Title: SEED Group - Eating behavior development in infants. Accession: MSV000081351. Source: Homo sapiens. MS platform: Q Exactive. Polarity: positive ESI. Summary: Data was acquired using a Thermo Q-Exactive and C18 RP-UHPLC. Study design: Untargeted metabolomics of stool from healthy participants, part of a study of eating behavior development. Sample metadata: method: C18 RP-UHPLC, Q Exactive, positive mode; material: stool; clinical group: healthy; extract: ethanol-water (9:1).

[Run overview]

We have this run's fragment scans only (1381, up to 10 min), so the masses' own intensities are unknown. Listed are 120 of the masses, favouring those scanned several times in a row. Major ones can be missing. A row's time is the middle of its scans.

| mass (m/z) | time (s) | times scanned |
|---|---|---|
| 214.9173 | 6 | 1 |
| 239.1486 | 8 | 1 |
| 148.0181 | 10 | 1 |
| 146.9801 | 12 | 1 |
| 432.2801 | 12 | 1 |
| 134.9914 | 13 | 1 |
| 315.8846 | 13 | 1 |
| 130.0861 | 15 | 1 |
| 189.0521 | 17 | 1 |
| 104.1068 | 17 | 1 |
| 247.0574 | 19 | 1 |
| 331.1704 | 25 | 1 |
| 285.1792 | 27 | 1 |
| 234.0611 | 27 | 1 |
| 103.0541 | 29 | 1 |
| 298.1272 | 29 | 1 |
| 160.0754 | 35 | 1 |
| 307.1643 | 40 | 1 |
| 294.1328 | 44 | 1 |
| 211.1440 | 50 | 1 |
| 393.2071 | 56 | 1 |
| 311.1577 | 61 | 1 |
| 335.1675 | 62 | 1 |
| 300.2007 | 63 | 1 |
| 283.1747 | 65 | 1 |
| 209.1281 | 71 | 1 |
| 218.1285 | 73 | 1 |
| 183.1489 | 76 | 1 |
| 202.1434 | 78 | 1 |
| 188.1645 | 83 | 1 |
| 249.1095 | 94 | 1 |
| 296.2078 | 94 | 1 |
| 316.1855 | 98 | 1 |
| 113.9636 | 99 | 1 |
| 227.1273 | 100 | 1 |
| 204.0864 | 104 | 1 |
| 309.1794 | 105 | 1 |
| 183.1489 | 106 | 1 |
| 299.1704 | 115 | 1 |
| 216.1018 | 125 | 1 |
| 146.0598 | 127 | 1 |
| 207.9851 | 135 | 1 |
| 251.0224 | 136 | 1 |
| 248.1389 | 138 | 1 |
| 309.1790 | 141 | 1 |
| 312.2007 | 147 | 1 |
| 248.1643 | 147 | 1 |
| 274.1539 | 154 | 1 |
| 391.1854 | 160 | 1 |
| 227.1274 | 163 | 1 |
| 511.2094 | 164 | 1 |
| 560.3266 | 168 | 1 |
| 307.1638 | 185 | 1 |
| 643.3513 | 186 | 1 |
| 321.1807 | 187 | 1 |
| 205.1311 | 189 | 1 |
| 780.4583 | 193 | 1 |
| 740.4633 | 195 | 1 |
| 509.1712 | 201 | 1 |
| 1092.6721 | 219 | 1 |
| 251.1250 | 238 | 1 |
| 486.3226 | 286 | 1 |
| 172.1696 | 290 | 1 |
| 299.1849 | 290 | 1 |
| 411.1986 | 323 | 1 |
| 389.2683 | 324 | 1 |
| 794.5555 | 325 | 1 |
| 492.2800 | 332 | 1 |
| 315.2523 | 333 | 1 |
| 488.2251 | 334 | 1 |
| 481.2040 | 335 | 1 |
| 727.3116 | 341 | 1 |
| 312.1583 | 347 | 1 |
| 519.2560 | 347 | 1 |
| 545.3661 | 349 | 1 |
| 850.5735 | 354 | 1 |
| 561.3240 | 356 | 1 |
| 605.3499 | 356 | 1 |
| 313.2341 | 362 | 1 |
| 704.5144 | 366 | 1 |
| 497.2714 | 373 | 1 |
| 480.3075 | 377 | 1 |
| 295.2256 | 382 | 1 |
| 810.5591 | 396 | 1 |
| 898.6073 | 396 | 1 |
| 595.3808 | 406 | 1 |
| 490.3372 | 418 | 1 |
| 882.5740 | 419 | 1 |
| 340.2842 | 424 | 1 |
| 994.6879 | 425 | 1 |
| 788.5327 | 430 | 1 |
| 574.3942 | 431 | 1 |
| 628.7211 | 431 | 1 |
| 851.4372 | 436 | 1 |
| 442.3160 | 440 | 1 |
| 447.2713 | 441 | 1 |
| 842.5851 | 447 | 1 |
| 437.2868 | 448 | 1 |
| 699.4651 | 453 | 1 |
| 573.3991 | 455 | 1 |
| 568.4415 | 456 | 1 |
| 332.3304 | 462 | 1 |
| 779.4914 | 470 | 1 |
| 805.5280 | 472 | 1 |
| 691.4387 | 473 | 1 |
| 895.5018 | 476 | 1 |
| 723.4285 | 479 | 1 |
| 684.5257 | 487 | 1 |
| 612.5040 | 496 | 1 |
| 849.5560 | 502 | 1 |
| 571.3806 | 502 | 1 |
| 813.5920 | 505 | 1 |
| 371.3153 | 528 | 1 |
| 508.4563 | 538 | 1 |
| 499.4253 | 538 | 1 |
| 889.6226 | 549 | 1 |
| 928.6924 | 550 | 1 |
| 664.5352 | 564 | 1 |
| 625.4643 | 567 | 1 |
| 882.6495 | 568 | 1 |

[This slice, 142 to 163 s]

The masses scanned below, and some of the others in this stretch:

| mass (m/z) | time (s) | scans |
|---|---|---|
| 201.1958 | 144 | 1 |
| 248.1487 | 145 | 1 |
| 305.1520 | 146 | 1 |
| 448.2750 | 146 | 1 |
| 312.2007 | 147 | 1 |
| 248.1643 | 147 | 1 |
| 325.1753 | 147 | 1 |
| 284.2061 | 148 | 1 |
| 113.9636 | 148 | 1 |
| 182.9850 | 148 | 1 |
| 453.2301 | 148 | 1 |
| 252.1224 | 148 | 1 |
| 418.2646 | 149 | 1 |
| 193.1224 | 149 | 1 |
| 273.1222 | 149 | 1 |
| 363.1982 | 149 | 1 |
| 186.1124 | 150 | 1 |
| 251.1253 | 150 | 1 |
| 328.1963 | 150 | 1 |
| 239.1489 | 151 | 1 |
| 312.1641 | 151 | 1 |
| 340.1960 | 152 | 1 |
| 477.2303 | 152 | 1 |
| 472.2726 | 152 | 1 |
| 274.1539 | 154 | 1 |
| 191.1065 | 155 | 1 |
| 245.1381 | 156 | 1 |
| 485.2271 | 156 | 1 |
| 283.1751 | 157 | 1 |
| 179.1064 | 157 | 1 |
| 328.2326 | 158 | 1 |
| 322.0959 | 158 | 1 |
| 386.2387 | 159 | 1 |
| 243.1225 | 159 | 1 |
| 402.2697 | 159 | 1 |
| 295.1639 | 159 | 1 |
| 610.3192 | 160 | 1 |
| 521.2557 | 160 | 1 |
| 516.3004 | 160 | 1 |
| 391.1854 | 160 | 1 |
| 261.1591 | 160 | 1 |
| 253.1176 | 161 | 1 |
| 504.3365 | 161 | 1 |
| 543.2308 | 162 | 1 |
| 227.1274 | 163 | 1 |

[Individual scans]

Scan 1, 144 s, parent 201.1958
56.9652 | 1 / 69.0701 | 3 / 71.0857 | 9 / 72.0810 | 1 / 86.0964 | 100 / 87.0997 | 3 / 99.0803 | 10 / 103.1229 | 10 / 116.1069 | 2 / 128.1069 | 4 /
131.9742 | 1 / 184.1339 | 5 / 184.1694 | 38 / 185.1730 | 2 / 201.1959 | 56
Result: [M+H]+ of C11H24N2O; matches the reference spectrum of CCCCCC(=O)NCCCCCN.
Fragment ions: m/z 69.0701 C5H9+; m/z 71.0857 C5H11+; m/z 86.0964 C5H12N+; m/z 99.0803 C6H11O+; m/z 103.1229 C5H15N2+ (C6H10O lost); m/z 116.1069 C6H14NO+ (C5H11N lost); m/z 128.1069 C7H14NO+ (C4H11N lost); m/z 184.1694 C11H22NO+ (NH3 lost); m/z 201.1959 C11H25N2O+ precursor

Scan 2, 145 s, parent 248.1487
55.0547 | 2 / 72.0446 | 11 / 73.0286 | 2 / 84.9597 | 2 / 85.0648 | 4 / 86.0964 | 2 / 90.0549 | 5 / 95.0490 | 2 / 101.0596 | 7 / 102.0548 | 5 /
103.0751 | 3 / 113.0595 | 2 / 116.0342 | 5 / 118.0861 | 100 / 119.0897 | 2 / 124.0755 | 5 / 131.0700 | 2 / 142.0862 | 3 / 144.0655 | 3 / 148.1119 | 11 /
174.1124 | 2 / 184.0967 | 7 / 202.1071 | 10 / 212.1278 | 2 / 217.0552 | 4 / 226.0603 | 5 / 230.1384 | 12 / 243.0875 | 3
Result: Likely CCOC(=O)CCNC(=O)C(O)C(C)(C)CO (C11H21NO5, [M+H]+).
Structure candidates for C11H21NO5 [M+H]+, most likely first: CCOC(=O)CCNC(=O)C(O)C(C)(C)CO: 0.74; not listed: 0.26
Fragment ions: m/z 72.0446 C3H6NO+; m/z 85.0648 C5H9O+; m/z 90.0549 C3H8NO2+; m/z 101.0596 C5H9O2+; m/z 102.0548 C4H8NO2+; m/z 116.0342 C4H6NO3+; m/z 118.0861 C5H12NO2+; m/z 124.0755 C7H10NO+; m/z 148.1119 C10H14N+; m/z 184.0967 C9H14NO3+; m/z 202.1071 C9H16NO4+ (C2H6O lost); m/z 230.1384 C11H20NO4+ (H2O lost)

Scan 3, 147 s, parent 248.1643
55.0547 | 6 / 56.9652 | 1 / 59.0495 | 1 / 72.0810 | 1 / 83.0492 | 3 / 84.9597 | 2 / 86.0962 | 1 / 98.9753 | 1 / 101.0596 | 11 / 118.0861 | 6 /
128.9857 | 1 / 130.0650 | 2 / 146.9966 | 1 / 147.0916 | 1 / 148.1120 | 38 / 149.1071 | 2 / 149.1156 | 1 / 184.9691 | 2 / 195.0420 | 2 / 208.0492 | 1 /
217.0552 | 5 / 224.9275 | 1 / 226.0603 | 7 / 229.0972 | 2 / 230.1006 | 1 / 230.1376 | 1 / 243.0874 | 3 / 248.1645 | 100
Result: The ion is C15H22NO2+.
Fragment ions: m/z 55.0547 C4H7+; m/z 83.0492 C5H7O+; m/z 101.0596 C5H9O2+; m/z 118.0861 C5H12NO2+; m/z 130.0650 C9H8N+; m/z 148.1120 C10H14N+; m/z 248.1645 C15H22NO2+ precursor

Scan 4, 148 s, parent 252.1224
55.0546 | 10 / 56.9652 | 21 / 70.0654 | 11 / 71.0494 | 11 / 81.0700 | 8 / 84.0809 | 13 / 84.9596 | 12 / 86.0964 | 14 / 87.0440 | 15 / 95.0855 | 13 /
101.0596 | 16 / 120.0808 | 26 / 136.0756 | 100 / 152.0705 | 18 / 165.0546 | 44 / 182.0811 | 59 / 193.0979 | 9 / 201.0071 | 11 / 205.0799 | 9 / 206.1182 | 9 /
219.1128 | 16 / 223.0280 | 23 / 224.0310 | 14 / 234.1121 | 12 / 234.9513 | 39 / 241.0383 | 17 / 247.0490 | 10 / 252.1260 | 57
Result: Formula C13H17NO4, ion [M+H]+. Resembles Tyr-C4:0 (CCCC(=O)NC(Cc1ccc(O)cc1)C(=O)O) but not peak for peak; possibly an isomer.
Fragment ions: m/z 55.0546 C4H7+; m/z 70.0654 C4H8N+; m/z 71.0494 C4H7O+; m/z 84.0809 C5H10N+; m/z 86.0964 C5H12N+; m/z 87.0440 C4H7O2+; m/z 120.0808 C8H10N+; m/z 136.0756 C8H10NO+; m/z 165.0546 C9H9O3+ (C4H9NO lost); m/z 182.0811 C9H12NO3+ (C4H6O lost); m/z 206.1182 C12H16NO2+ (CH2O2 lost); m/z 234.1121 C13H16NO3+ (H2O lost)

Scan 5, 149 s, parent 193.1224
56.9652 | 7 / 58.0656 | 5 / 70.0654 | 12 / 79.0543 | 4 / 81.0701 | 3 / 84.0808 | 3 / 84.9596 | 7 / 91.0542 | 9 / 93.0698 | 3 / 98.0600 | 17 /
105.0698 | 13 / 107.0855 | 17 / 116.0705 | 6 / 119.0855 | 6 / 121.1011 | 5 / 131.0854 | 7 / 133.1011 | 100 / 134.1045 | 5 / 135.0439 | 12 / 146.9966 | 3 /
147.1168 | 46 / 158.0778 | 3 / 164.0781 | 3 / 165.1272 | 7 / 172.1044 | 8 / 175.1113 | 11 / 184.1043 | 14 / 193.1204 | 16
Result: Precursor loses H2O to 175.1113, CH2O2 to 147.1168. Fragments with one fitting formula: 165.1272 C11H17O+, 147.1168 C11H15+, 131.0854 C10H11+, 119.0855 C9H11+, 107.0855 C8H11+, 105.0698 C8H9+, 91.0542 C7H7+, 70.0654 C4H8N+. No formula scored well. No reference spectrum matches.

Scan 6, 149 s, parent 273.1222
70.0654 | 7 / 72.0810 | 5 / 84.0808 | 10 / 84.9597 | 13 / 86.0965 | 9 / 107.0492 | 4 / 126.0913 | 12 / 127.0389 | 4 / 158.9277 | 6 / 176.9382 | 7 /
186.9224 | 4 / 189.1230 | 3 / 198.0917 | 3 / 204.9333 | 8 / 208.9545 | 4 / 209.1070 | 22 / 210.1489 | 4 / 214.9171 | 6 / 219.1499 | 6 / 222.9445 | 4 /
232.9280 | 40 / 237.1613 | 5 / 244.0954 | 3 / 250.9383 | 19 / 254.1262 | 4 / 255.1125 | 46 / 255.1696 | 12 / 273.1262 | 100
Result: Precursor loses H2O to 255.1125, CH2O2 + H2O to 209.1070. Fragments with one fitting formula: 127.0389 C6H7O3+, 126.0913 C7H12NO+, 107.0492 C7H7O+, 86.0965 C5H12N+, 84.0808 C5H10N+, 72.0810 C4H10N+, 70.0654 C4H8N+. Commonly read as 86.0965 (leucine or isoleucine immonium), 84.0808 (lysine or pipecolate immonium), though other structures fit. No formula scored well. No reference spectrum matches.

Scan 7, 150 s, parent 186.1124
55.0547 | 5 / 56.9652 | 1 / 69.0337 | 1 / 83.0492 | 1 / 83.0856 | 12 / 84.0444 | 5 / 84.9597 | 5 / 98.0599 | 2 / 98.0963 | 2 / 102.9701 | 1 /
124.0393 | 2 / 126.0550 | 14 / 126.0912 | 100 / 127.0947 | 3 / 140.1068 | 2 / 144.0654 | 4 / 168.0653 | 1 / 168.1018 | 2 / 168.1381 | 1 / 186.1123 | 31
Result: The ion is C9H16NO3+.
Fragment ions: m/z 55.0547 C4H7+; m/z 83.0856 C6H11+; m/z 84.0444 C4H6NO+; m/z 126.0550 C6H8NO2+ (C3H8O lost); m/z 126.0912 C7H12NO+ (C2H4O2 lost); m/z 144.0654 C6H10NO3+ (C3H6 lost); m/z 186.1123 C9H16NO3+ precursor

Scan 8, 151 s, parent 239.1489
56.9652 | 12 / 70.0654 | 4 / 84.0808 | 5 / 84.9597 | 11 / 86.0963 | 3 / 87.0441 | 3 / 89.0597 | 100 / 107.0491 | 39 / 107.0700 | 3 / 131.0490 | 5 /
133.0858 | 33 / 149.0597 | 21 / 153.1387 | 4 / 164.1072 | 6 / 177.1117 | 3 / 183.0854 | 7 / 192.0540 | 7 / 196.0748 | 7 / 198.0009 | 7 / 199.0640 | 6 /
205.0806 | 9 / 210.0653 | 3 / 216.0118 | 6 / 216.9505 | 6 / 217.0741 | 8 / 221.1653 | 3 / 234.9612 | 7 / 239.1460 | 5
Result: The ion is C10H23O6+. May be an in-source fragment.
Fragment ions: m/z 89.0597 C4H9O2+; m/z 107.0491 C7H7O+; m/z 183.0854 C6H15O6+ (C4H8 lost); m/z 239.1460 C10H23O6+ precursor

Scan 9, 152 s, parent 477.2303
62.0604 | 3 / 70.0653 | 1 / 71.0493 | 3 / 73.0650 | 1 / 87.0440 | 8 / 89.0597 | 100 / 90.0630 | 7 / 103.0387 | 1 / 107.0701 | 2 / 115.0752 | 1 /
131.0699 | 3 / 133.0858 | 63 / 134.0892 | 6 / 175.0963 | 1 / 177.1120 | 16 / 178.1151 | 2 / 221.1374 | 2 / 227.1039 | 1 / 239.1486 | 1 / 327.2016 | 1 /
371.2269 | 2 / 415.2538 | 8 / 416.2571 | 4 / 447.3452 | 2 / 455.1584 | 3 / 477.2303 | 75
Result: The ion is C21H34N4NaO7+. Another ion of the same compound would help confirm this.
Fragment ions: m/z 87.0440 C4H7O2+; m/z 89.0597 C4H9O2+; m/z 177.1120 C8H17O4+; m/z 477.2303 C21H34N4NaO7+ precursor

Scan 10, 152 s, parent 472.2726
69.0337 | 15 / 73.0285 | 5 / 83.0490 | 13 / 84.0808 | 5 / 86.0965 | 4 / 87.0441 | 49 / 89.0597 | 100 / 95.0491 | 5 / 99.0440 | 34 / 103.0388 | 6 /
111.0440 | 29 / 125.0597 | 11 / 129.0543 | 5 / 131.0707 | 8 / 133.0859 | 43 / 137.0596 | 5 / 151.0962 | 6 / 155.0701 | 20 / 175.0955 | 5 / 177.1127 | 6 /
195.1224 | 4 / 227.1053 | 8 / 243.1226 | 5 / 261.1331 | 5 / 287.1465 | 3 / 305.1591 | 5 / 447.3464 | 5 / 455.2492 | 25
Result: Ion C20H42NO11+, likely [M+NH4]+ of C20H38O11; structure open.
Structure candidates for C20H38O11 [M+NH4]+, most likely first: OCCOCCOCCOCCOC1COC2C(OCCOCCOCCO)COC12 (in silico): 0.12; OCCOCCOCCOCCOC=COC=COCCOCCOCCOCCO (in silico): 0.03; not listed: 0.85
Fragment ions: m/z 69.0337 C4H5O+; m/z 73.0285 C3H5O2+; m/z 83.0490 C5H7O+; m/z 87.0441 C4H7O2+; m/z 89.0597 C4H9O2+; m/z 95.0491 C6H7O+; m/z 99.0440 C5H7O2+; m/z 103.0388 C4H7O3+; m/z 111.0440 C6H7O2+; m/z 125.0597 C7H9O2+; m/z 129.0543 C6H9O3+; m/z 131.0707 C6H11O3+; m/z 137.0596 C8H9O2+; m/z 151.0962 C6H15O4+; m/z 155.0701 C8H11O3+; m/z 175.0955 C8H15O4+; m/z 177.1127 C8H17O4+; m/z 195.1224 C8H19O5+; m/z 243.1226 C12H19O5+; m/z 455.2492 C20H39O11+ (NH3 lost)

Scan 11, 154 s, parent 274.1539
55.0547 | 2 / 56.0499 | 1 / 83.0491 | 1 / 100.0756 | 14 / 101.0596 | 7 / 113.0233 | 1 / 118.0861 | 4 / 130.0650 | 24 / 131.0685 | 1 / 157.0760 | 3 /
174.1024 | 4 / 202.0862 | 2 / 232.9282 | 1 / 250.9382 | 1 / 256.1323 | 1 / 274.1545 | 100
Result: The ion is C15H20N3O2+.
Fragment ions: m/z 55.0547 C4H7+; m/z 56.0499 C3H6N+; m/z 100.0756 C5H10NO+; m/z 101.0596 C5H9O2+; m/z 118.0861 C5H12NO2+; m/z 130.0650 C9H8N+; m/z 157.0760 C10H9N2+; m/z 174.1024 C10H12N3+; m/z 202.0862 C12H12NO2+ (C3H8N2 lost); m/z 274.1545 C15H20N3O2+ precursor

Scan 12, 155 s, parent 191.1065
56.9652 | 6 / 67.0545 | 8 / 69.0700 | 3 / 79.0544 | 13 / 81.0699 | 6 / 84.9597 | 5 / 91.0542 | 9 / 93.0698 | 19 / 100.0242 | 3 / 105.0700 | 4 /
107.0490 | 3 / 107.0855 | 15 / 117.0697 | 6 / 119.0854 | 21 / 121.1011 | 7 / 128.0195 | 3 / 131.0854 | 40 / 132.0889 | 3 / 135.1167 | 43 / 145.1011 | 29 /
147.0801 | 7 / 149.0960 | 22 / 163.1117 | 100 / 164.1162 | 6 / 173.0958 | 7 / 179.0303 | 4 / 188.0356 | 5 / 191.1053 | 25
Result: The ion is C12H15O2+.
Fragment ions: m/z 67.0545 C5H7+; m/z 79.0544 C6H7+; m/z 81.0699 C6H9+; m/z 91.0542 C7H7+; m/z 93.0698 C7H9+ (C5H6O2 lost); m/z 105.0700 C8H9+ (C4H6O2 lost); m/z 107.0855 C8H11+ (C4H4O2 lost); m/z 117.0697 C9H9+ (C3H6O2 lost); m/z 119.0854 C9H11+ (C3H4O2 lost); m/z 121.1011 C9H13+ (C3H2O2 lost); m/z 131.0854 C10H11+ (C2H4O2 lost); m/z 135.1167 C10H15+ (C2O2 lost); m/z 145.1011 C11H13+ (CH2O2 lost); m/z 147.0801 C10H11O+ (C2H4O lost); m/z 149.0960 C10H13O+ (C2H2O lost); m/z 163.1117 C11H15O+ (CO lost); m/z 173.0958 C12H13O+ (H2O lost); m/z 191.1053 C12H15O2+ precursor

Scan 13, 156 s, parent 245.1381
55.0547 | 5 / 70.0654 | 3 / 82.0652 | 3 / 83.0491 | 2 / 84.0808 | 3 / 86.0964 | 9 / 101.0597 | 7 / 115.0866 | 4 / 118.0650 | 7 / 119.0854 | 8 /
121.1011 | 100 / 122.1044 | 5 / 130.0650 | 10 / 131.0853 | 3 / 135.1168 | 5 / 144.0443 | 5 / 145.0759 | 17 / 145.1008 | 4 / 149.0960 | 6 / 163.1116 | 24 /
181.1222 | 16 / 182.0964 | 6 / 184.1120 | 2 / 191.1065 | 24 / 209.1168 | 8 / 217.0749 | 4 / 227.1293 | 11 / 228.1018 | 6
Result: Precursor loses 3 H2O to 191.1065, CH2O2 + H2O to 181.1222. Ranked ion formulas (unconfirmed): C12H21O5+ 0.78. Top candidate: [M+H]+ of C12H20O5. If C12H21O5+: assigned product ions: 209.1168 C12H17O3+, 191.1065 C12H15O2+, 181.1222 C11H17O2+, 163.1116 C11H15O+, 149.0960 C10H13O+, 145.1008 C11H13+, 135.1168 C10H15+, 121.1011 C9H13+, 119.0854 C9H11+, 101.0597 C5H9O2+, 55.0547 C4H7+. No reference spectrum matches.

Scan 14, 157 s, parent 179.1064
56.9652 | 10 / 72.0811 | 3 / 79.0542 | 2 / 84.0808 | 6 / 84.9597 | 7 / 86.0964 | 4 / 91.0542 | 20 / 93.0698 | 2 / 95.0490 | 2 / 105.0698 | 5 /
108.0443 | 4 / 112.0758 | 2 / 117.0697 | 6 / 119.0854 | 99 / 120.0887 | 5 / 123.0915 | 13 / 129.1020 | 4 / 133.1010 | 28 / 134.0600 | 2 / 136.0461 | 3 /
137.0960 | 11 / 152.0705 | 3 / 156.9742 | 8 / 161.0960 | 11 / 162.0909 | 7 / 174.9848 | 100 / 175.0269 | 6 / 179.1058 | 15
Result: Ion C11H15O2+, likely [M+H]+ of C11H14O2; structure open.
Fragment ions: m/z 91.0542 C7H7+ (C4H8O2 lost); m/z 105.0698 C8H9+ (C3H6O2 lost); m/z 117.0697 C9H9+ (C2H6O2 lost); m/z 119.0854 C9H11+ (C2H4O2 lost); m/z 137.0960 C9H13O+ (C2H2O lost); m/z 161.0960 C11H13O+ (H2O lost); m/z 179.1058 C11H15O2+ precursor

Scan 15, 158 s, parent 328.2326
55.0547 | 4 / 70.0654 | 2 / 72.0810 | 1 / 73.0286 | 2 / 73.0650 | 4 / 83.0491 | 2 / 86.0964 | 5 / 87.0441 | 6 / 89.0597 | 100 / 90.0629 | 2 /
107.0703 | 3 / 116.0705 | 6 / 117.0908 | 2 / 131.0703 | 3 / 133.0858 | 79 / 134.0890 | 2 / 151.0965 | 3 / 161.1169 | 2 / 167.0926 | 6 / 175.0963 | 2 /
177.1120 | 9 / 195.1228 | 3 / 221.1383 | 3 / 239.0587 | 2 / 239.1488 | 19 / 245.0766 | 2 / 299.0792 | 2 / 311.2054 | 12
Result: Ion C14H34NO7+, likely [M+NH4]+ of C14H30O7; structure open.
Structure candidates for C14H30O7 [M+NH4]+, most likely first: CCOCCOCCOCCOCCOCCOCCO: 0.48; CCC(O)COCCOCCOCCOCCOCCO: 0.03; not listed: 0.49
Fragment ions: m/z 73.0650 C4H9O+; m/z 87.0441 C4H7O2+; m/z 89.0597 C4H9O2+; m/z 177.1120 C8H17O4+; m/z 239.1488 C10H23O6+ (C4H11NO lost); m/z 311.2054 C14H31O7+ (NH3 lost)

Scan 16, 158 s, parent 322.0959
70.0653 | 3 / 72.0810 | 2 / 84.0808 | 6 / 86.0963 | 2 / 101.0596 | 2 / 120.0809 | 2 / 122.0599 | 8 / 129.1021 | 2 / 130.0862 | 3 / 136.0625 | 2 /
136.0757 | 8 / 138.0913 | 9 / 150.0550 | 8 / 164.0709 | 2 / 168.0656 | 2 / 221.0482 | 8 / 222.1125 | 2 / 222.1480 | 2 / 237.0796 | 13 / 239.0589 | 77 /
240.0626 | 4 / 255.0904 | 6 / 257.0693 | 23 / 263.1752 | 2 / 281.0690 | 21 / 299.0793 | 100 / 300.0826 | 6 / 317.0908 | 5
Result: Fragments with one fitting formula: 138.0913 C8H12NO+, 136.0757 C8H10NO+, 122.0599 C7H8NO+, 84.0808 C5H10N+. No formula scored well. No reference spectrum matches.

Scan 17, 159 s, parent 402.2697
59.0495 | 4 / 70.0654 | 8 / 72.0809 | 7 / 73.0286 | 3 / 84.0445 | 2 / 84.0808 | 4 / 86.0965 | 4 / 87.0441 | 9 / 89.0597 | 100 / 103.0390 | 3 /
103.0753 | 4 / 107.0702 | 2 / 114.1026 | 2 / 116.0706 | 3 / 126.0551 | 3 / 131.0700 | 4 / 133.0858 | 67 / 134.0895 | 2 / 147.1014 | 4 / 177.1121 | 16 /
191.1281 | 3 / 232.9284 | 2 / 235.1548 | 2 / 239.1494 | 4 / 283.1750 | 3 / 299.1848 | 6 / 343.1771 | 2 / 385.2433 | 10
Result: Ion C17H40NO9+, likely [M+NH4]+ of C17H36O9; structure open. Likely class: Organooxygen compounds.
Structure candidates for C17H36O9 [M+NH4]+, most likely first: COCCOCCOCCOCCOCCOCCOCCOCCO: 0.23; OCCOCCOCCOCCCOCCOCCOCCOCCO (in silico): 0.06; OCCOCCOCCCOCCOCCOCCOCCOCCO (in silico): 0.03; not listed: 0.68
Fragment ions: m/z 59.0495 C3H7O+; m/z 87.0441 C4H7O2+; m/z 89.0597 C4H9O2+; m/z 103.0753 C5H11O2+; m/z 147.1014 C7H15O3+; m/z 177.1121 C8H17O4+; m/z 299.1848 C16H27O5+; m/z 385.2433 C17H37O9+ (NH3 lost)

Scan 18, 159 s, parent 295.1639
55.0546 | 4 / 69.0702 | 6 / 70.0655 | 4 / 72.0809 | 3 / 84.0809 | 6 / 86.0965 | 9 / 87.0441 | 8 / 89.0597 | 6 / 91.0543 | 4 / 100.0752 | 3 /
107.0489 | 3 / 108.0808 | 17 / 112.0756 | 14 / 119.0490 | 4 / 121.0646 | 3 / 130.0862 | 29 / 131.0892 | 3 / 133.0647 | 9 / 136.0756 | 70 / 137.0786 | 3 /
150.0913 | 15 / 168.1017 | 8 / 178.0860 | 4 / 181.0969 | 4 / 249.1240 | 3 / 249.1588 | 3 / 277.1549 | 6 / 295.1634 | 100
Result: Tentatively H-Tyr-Leu-OH, CC(C)CC(NC(=O)C(N)Cc1ccc(O)cc1)C(=O)O or a related isomer (C15H22N2O4, [M+H]+).
Fragment ions: m/z 55.0546 C4H7+; m/z 69.0702 C5H9+; m/z 70.0655 C4H8N+; m/z 84.0809 C5H10N+; m/z 86.0965 C5H12N+; m/z 87.0441 C4H7O2+; m/z 91.0543 C7H7+; m/z 107.0489 C7H7O+; m/z 108.0808 C7H10N+; m/z 112.0756 C6H10NO+; m/z 119.0490 C8H7O+; m/z 121.0646 C8H9O+; m/z 130.0862 C6H12NO2+; m/z 133.0647 C9H9O+; m/z 136.0756 C8H10NO+; m/z 150.0913 C9H12NO+; m/z 168.1017 C9H14NO2+; m/z 178.0860 C10H12NO2+; m/z 181.0969 C9H13N2O2+; m/z 249.1240 C13H17N2O3+ (C2H6O lost); m/z 249.1588 C14H21N2O2+ (CH2O2 lost); m/z 277.1549 C15H21N2O3+ (H2O lost); m/z 295.1634 C15H23N2O4+ precursor

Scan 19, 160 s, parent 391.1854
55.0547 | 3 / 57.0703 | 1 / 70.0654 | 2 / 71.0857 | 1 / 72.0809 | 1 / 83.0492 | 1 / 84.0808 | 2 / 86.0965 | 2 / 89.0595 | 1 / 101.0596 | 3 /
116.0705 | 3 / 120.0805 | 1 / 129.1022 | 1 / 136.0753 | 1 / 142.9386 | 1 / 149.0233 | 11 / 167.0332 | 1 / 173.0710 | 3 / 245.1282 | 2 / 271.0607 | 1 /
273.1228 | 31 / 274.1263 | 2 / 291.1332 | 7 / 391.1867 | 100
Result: Ranked ion formulas (unconfirmed): C20H27N2O6+ 0.55. If C20H27N2O6+: fragments: 291.1332 C15H19N2O4+, 273.1228 C15H17N2O3+, 245.1282 C14H17N2O2+, 173.0710 C10H9N2O+, 149.0233 C8H5O3+, 116.0705 C5H10NO2+, 101.0596 C5H9O2+, 86.0965 C5H12N+, 84.0808 C5H10N+, 70.0654 C4H8N+, 55.0547 C4H7+. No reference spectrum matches.

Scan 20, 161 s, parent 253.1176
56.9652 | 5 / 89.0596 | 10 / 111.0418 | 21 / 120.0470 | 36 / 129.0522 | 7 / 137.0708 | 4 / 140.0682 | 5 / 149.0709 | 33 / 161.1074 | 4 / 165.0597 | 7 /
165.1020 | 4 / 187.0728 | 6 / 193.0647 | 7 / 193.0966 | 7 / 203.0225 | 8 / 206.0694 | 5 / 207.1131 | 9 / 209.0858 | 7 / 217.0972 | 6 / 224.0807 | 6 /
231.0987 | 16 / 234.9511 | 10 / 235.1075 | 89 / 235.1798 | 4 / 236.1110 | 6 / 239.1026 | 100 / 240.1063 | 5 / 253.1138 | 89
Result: Precursor loses H2O to 235.1075. Fragments with one fitting formula: 89.0596 C4H9O2+. No formula scored well. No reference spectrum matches.

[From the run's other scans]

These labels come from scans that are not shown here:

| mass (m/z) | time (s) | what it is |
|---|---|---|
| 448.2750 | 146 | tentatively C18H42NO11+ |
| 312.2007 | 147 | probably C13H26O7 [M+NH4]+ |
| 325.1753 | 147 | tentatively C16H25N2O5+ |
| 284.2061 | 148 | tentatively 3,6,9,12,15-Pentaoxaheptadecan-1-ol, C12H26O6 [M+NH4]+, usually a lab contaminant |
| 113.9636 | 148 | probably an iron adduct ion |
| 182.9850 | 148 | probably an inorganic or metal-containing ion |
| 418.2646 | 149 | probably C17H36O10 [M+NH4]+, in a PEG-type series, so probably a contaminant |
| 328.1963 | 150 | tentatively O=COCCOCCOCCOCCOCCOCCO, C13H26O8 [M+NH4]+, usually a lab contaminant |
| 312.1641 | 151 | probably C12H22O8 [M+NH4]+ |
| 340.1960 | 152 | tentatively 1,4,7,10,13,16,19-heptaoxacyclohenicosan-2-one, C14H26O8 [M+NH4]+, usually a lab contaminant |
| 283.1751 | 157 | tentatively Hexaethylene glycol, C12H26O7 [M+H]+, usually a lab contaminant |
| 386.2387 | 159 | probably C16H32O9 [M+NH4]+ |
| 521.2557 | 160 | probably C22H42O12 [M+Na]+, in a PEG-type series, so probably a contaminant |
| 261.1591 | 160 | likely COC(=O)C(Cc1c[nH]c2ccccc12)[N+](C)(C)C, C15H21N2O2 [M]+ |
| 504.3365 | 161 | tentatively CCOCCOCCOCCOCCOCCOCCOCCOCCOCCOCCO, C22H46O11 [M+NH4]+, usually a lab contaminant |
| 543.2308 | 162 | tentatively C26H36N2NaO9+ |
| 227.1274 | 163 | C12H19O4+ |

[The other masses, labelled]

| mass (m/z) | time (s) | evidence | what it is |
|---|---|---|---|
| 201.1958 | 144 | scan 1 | putatively CCCCCC(=O)NCCCCCN, C11H24N2O [M+H]+ |
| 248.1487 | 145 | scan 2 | likely CCOC(=O)CCNC(=O)C(O)C(C)(C)CO, C11H21NO5 [M+H]+ |
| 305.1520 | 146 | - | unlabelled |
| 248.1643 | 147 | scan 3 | C15H22NO2+ |
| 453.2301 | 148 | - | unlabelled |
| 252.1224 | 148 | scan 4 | tentatively Tyr-C4:0 or an isomer, C13H17NO4 [M+H]+ |
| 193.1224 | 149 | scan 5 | unlabelled |
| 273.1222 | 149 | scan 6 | unlabelled |
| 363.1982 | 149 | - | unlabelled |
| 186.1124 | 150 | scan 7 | C9H16NO3+ |
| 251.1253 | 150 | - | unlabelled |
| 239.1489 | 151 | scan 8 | C10H23O6+ |
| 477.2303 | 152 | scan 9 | probably C21H34N4NaO7+ |
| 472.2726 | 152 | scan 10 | probably C20H38O11 [M+NH4]+, in a PEG-type series, so probably a contaminant |
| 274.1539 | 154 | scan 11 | C15H20N3O2+ |
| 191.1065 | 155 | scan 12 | C12H15O2+ |
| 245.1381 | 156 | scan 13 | unlabelled |
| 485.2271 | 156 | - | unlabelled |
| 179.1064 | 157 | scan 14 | probably C11H14O2 [M+H]+ |
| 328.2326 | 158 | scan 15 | probably C14H30O7 [M+NH4]+ |
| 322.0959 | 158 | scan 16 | unlabelled |
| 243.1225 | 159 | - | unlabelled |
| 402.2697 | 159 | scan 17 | probably C17H36O9 [M+NH4]+, in a PEG-type series, so probably a contaminant |
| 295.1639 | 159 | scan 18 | tentatively H-Tyr-Leu-OH or an isomer, C15H22N2O4 [M+H]+ |
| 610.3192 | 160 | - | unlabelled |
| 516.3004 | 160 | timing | probably [M+NH4]+ of the molecule that gives 521.2557 (C22H42O12), in a PEG-type series, so probably a contaminant |
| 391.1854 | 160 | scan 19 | unlabelled |
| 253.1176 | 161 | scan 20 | unlabelled |

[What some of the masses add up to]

- At 160 s, 2 masses probably come from one molecule, C22H42O12, in a PEG-type series, so probably a contaminant: 521.2557 [M+Na]+ and 516.3004 [M+NH4]+.